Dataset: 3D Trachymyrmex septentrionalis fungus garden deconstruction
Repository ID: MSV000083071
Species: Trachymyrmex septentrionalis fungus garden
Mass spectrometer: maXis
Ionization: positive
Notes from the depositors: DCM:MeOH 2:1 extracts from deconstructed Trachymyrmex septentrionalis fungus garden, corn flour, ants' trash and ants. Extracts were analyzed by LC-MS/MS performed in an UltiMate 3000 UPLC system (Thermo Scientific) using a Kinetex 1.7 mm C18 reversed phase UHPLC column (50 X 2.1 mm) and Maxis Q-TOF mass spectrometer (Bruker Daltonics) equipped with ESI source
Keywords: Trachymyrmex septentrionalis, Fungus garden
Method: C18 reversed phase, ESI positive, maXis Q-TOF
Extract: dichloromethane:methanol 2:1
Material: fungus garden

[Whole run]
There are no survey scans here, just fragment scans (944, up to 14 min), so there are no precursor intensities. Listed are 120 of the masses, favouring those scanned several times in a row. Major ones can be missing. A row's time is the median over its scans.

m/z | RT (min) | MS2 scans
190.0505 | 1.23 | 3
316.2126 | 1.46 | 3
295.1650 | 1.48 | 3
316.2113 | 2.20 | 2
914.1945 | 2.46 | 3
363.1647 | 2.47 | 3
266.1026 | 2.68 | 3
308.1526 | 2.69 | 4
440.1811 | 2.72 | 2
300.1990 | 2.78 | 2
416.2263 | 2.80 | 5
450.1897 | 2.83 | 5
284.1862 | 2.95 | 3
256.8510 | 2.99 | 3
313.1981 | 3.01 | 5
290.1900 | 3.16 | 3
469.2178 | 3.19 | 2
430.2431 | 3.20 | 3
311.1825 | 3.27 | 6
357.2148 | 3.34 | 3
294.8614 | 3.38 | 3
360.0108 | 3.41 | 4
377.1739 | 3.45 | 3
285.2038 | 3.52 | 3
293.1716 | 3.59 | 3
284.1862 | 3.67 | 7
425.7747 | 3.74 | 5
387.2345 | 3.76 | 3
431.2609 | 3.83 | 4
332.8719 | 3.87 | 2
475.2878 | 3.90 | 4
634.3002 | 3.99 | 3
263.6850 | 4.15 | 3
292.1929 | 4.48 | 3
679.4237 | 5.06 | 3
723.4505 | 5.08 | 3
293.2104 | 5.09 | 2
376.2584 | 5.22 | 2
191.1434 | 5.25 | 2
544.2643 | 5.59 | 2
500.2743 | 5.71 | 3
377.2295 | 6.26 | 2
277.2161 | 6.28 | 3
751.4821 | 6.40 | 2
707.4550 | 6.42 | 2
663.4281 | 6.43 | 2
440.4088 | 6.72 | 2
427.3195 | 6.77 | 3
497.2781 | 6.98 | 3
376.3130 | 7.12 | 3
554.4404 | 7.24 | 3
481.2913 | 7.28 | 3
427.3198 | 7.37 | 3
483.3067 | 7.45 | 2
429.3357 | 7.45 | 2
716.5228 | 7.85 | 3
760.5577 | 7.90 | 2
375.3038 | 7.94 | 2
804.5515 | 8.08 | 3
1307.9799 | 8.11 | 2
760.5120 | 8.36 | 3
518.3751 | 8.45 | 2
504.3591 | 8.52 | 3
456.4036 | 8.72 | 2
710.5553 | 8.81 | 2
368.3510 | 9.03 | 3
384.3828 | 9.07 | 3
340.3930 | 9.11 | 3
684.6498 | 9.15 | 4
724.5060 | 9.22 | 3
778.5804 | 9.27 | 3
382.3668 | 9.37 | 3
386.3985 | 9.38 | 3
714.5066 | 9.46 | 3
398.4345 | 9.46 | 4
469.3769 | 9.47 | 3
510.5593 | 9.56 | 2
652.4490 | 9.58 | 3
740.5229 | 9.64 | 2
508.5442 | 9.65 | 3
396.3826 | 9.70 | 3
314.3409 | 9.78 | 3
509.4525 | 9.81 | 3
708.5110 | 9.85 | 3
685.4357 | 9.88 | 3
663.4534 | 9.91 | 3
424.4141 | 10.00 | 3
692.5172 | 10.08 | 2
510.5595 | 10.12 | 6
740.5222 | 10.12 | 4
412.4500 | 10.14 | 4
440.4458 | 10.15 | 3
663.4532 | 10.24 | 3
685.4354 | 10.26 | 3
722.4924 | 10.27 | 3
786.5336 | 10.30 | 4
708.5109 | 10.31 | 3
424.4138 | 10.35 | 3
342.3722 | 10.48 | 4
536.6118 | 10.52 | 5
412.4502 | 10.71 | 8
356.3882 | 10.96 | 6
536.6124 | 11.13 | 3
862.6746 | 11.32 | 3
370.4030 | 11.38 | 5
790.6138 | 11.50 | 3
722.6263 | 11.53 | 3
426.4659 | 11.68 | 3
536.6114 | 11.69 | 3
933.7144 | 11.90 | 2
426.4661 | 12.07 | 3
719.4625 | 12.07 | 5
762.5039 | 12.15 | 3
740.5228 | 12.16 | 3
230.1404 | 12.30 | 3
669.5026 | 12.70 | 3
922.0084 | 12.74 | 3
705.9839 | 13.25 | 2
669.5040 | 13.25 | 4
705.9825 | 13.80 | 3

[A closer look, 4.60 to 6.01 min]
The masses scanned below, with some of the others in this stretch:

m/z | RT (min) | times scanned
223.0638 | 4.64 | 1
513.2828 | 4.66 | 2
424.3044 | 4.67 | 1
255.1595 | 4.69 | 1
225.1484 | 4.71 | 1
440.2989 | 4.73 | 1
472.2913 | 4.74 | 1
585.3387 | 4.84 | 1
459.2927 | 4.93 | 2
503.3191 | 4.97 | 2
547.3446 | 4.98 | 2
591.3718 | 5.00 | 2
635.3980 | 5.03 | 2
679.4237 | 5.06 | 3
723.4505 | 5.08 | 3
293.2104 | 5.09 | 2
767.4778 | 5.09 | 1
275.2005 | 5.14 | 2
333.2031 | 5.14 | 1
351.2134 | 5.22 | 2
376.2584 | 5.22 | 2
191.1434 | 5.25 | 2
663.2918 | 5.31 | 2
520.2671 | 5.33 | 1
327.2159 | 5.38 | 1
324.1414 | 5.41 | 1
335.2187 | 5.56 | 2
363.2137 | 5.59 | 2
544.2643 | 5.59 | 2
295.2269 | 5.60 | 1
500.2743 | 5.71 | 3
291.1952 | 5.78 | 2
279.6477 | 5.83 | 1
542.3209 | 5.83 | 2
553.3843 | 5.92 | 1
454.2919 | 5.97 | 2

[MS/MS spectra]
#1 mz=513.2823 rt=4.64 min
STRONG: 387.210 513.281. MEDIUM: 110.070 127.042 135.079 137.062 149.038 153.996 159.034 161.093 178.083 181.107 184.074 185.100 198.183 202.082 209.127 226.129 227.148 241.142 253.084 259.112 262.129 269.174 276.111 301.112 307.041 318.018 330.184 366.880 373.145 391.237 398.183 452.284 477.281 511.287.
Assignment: Ion formula probably C28H42NaO7+. A better scan would help confirm this.

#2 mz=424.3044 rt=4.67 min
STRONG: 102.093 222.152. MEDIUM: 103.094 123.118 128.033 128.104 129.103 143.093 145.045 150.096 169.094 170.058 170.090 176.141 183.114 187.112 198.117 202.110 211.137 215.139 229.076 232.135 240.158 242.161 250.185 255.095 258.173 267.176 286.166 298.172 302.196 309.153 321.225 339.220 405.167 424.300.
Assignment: Ion formula probably C24H42NO5+. A better scan would help confirm this. Some main peaks are unassigned, so the spectrum may be mixed.

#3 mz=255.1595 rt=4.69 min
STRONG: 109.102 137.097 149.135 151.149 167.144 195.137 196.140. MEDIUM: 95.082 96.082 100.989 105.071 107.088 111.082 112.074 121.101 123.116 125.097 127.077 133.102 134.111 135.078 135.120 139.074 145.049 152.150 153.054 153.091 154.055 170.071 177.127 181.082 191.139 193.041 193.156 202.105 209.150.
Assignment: Losses from the precursor: C6H10O4 to 109.102. By mass alone: 167.144 C11H19O+, 151.149 C11H19+, 137.097 C9H13O+, 133.102 C10H13+, 125.097 C8H13O+, 121.101 C9H13+, 111.082 C7H11O+, 109.102 C8H13+, 105.071 C8H9+, 96.082 C6H10N+.

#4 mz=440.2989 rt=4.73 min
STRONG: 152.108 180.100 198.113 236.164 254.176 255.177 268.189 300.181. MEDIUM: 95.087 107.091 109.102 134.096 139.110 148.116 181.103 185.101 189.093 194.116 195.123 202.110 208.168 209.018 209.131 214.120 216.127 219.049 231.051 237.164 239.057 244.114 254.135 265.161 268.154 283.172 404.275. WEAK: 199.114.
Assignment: Ion formula probably C24H42NO6+. Confidence 0.69.
Annotated peaks:
- 109.102 C8H13+
- 134.096 C9H12N+
- 152.108 C9H14NO+
- 189.093 C12H13O2+
- 195.123 C8H19O5+
- 198.113 C10H16NO3+
- 202.110 C9H16NO4+
- 236.164 C14H22NO2+
- 237.164 C18H21+
- 239.057 C11H11O6+
- 254.176 C14H24NO3+
- 268.154 C14H22NO4+
- 300.181 C15H26NO5+

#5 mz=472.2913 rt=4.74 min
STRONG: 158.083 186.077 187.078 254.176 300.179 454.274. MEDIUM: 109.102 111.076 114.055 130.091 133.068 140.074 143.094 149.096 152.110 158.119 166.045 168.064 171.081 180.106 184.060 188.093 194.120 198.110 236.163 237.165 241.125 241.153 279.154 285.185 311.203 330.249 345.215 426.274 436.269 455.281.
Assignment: Ion formula probably C24H42NO8+. A better scan would help confirm this.

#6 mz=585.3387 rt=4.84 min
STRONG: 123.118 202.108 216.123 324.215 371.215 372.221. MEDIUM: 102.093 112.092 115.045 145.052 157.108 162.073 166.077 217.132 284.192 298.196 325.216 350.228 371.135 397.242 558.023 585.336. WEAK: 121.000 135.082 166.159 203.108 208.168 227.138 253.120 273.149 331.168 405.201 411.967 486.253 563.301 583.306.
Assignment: By mass alone: 157.108 C6H13N4O+, 123.118 C9H15+.

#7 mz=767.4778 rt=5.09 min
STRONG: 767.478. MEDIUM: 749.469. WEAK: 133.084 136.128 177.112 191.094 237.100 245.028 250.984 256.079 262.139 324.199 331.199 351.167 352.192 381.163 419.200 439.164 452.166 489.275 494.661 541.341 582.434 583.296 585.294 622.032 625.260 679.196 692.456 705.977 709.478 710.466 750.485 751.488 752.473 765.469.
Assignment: Losses from the precursor: H2O to 749.469.

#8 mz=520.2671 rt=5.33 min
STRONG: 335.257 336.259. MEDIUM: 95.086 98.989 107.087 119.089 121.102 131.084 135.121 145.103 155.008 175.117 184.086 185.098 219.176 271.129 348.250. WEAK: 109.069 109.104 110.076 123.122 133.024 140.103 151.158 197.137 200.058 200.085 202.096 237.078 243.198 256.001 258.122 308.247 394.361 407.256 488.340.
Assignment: Ion formula probably C24H43NO9P+. Confidence 0.75. Class: Glycerophospholipids.
Annotated peaks:
- 95.086 C7H11+
- 107.087 C8H11+
- 121.102 C9H13+
- 145.103 C11H13+
- 219.176 C15H23O+
- 237.078 C12H13O5+
- 256.001 C9H7NO6P+
- 335.257 C21H35O3+
- 407.256 C20H40O6P+

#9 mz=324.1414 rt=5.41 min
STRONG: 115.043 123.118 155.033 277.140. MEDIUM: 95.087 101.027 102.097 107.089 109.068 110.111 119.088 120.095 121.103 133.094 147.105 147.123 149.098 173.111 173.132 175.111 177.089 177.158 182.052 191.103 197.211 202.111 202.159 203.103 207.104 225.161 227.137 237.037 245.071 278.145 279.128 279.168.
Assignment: Ion formula probably C14H23NNaO6+. Confidence 0.60.
Annotated peaks:
- 95.087 C7H11+
- 115.043 C8H5N+•
- 123.118 C9H15+
- 155.033 C5H8NaO4+
- 173.132 C13H17+
- 175.111 C12H15O+
- 177.089 C9H14NaO2+
- 237.037 C9H10NaO6+

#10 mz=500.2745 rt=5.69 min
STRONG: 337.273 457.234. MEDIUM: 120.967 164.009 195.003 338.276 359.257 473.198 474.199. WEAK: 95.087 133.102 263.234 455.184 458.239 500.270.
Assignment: Lipid LPE 18:2 (C23H44NO7P, [M+Na]+); chains and positions are not fixed. Confidence 0.90.
Annotated peaks:
- 164.009 C2H8NNaO4P+
- 195.003 C3H9NaO6P+
- 359.257 C21H36NaO3+
- 457.234 C21H39NaO7P+

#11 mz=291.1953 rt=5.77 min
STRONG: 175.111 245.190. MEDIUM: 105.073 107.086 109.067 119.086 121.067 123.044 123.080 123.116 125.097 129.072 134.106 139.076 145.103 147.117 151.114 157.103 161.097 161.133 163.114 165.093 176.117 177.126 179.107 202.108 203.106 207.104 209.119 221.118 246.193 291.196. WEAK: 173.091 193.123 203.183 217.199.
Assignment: The ion is C18H27O3+. Confidence 0.99.
Annotated peaks:
- 107.086 C8H11+
- 119.086 C9H11+
- 123.044 C7H7O2+
- 123.080 C8H11O+
- 125.097 C8H13O+
- 139.076 C8H11O2+
- 147.117 C11H15+
- 161.097 C11H13O+
- 161.133 C12H17+
- 179.107 C11H15O2+
- 193.123 C12H17O2+
- 209.119 C12H17O3+
- 221.118 C13H17O3+
- 245.190 C17H25O+
- 291.196 C18H27O3+ precursor

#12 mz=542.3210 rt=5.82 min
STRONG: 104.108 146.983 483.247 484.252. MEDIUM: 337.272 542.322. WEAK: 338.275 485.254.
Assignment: C26H50NNaO7P+; most likely C26H50NO7P as [M+Na]+. No structure assigned. Confidence 0.99.
Annotated peaks:
- 104.108 C5H14NO+
- 146.983 C2H5NaO4P+
- 337.272 C19H38NaO3+
- 483.247 C23H41NaO7P+
- 542.322 C26H50NNaO7P+ precursor

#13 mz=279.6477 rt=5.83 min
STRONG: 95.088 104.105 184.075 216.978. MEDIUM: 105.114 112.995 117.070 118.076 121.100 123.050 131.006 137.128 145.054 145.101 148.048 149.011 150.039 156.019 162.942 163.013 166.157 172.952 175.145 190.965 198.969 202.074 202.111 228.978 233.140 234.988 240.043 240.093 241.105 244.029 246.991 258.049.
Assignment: Not annotated.

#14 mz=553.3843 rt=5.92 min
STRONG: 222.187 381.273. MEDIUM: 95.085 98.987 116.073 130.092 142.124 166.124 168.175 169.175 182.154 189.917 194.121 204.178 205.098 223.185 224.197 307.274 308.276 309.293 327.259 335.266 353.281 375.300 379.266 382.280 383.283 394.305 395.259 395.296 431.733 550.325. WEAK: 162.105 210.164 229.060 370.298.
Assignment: By mass alone: 168.175 C11H22N+, 166.124 C10H16NO+, 142.124 C8H16NO+.

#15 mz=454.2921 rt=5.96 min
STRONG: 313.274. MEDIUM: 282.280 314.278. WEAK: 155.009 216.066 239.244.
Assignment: LPE 16:0, C21H44NO7P, [M+H]+; lysophosphatidylethanolamine by its class-specific fragments.
Annotated peaks:
- 282.280 C18H36NO+
- 313.274 C19H37O3+

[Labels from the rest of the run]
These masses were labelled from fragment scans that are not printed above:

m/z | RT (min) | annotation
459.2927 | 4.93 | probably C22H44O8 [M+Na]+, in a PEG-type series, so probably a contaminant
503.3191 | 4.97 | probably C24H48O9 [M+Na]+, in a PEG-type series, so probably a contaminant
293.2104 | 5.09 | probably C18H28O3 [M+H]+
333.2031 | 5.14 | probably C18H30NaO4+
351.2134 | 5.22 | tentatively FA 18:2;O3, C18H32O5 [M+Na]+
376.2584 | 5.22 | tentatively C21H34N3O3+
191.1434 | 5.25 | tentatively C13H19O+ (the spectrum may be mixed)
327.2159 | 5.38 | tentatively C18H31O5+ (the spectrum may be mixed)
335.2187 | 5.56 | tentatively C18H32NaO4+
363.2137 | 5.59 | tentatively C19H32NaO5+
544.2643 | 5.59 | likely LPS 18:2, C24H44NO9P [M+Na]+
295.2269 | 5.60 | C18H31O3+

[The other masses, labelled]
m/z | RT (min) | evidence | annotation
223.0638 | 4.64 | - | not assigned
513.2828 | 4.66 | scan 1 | tentatively C28H42NaO7+
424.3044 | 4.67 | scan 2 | tentatively C24H42NO5+ (the spectrum may be mixed)
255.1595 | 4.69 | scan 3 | not assigned
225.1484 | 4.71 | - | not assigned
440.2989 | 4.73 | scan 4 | tentatively C24H42NO6+
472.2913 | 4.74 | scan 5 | tentatively C24H42NO8+
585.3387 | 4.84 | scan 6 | not assigned
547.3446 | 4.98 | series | probably an ethoxylated polymer, one of a series 44.026 Da apart in neutral mass
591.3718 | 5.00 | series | probably an ethoxylated polymer, one of a series 44.026 Da apart in neutral mass
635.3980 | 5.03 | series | probably an ethoxylated polymer, one of a series 44.026 Da apart in neutral mass
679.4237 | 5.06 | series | probably an ethoxylated polymer, one of a series 44.026 Da apart in neutral mass
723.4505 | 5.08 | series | probably an ethoxylated polymer, one of a series 44.026 Da apart in neutral mass
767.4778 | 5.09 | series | probably an ethoxylated polymer, one of a series 44.026 Da apart in neutral mass
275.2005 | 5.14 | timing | probably [M+H-H2O]+ of the molecule that gives 293.2104 (C18H28O3)
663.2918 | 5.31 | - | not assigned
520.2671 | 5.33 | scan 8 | tentatively C24H43NO9P+
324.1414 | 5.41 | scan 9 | tentatively C14H23NNaO6+
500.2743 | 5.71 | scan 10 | LPE 18:2, C23H44NO7P [M+Na]+
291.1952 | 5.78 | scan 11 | C18H27O3+
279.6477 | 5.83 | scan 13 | not assigned
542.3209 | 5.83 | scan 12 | probably C26H50NO7P [M+Na]+
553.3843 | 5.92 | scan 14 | not assigned
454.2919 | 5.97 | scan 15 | LPE 16:0, C21H44NO7P [M+H]+

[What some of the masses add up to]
- At 5.09 min, 2 masses probably come from one molecule, C18H28O3: 293.2104 [M+H]+ and 275.2005 [M+H-H2O]+.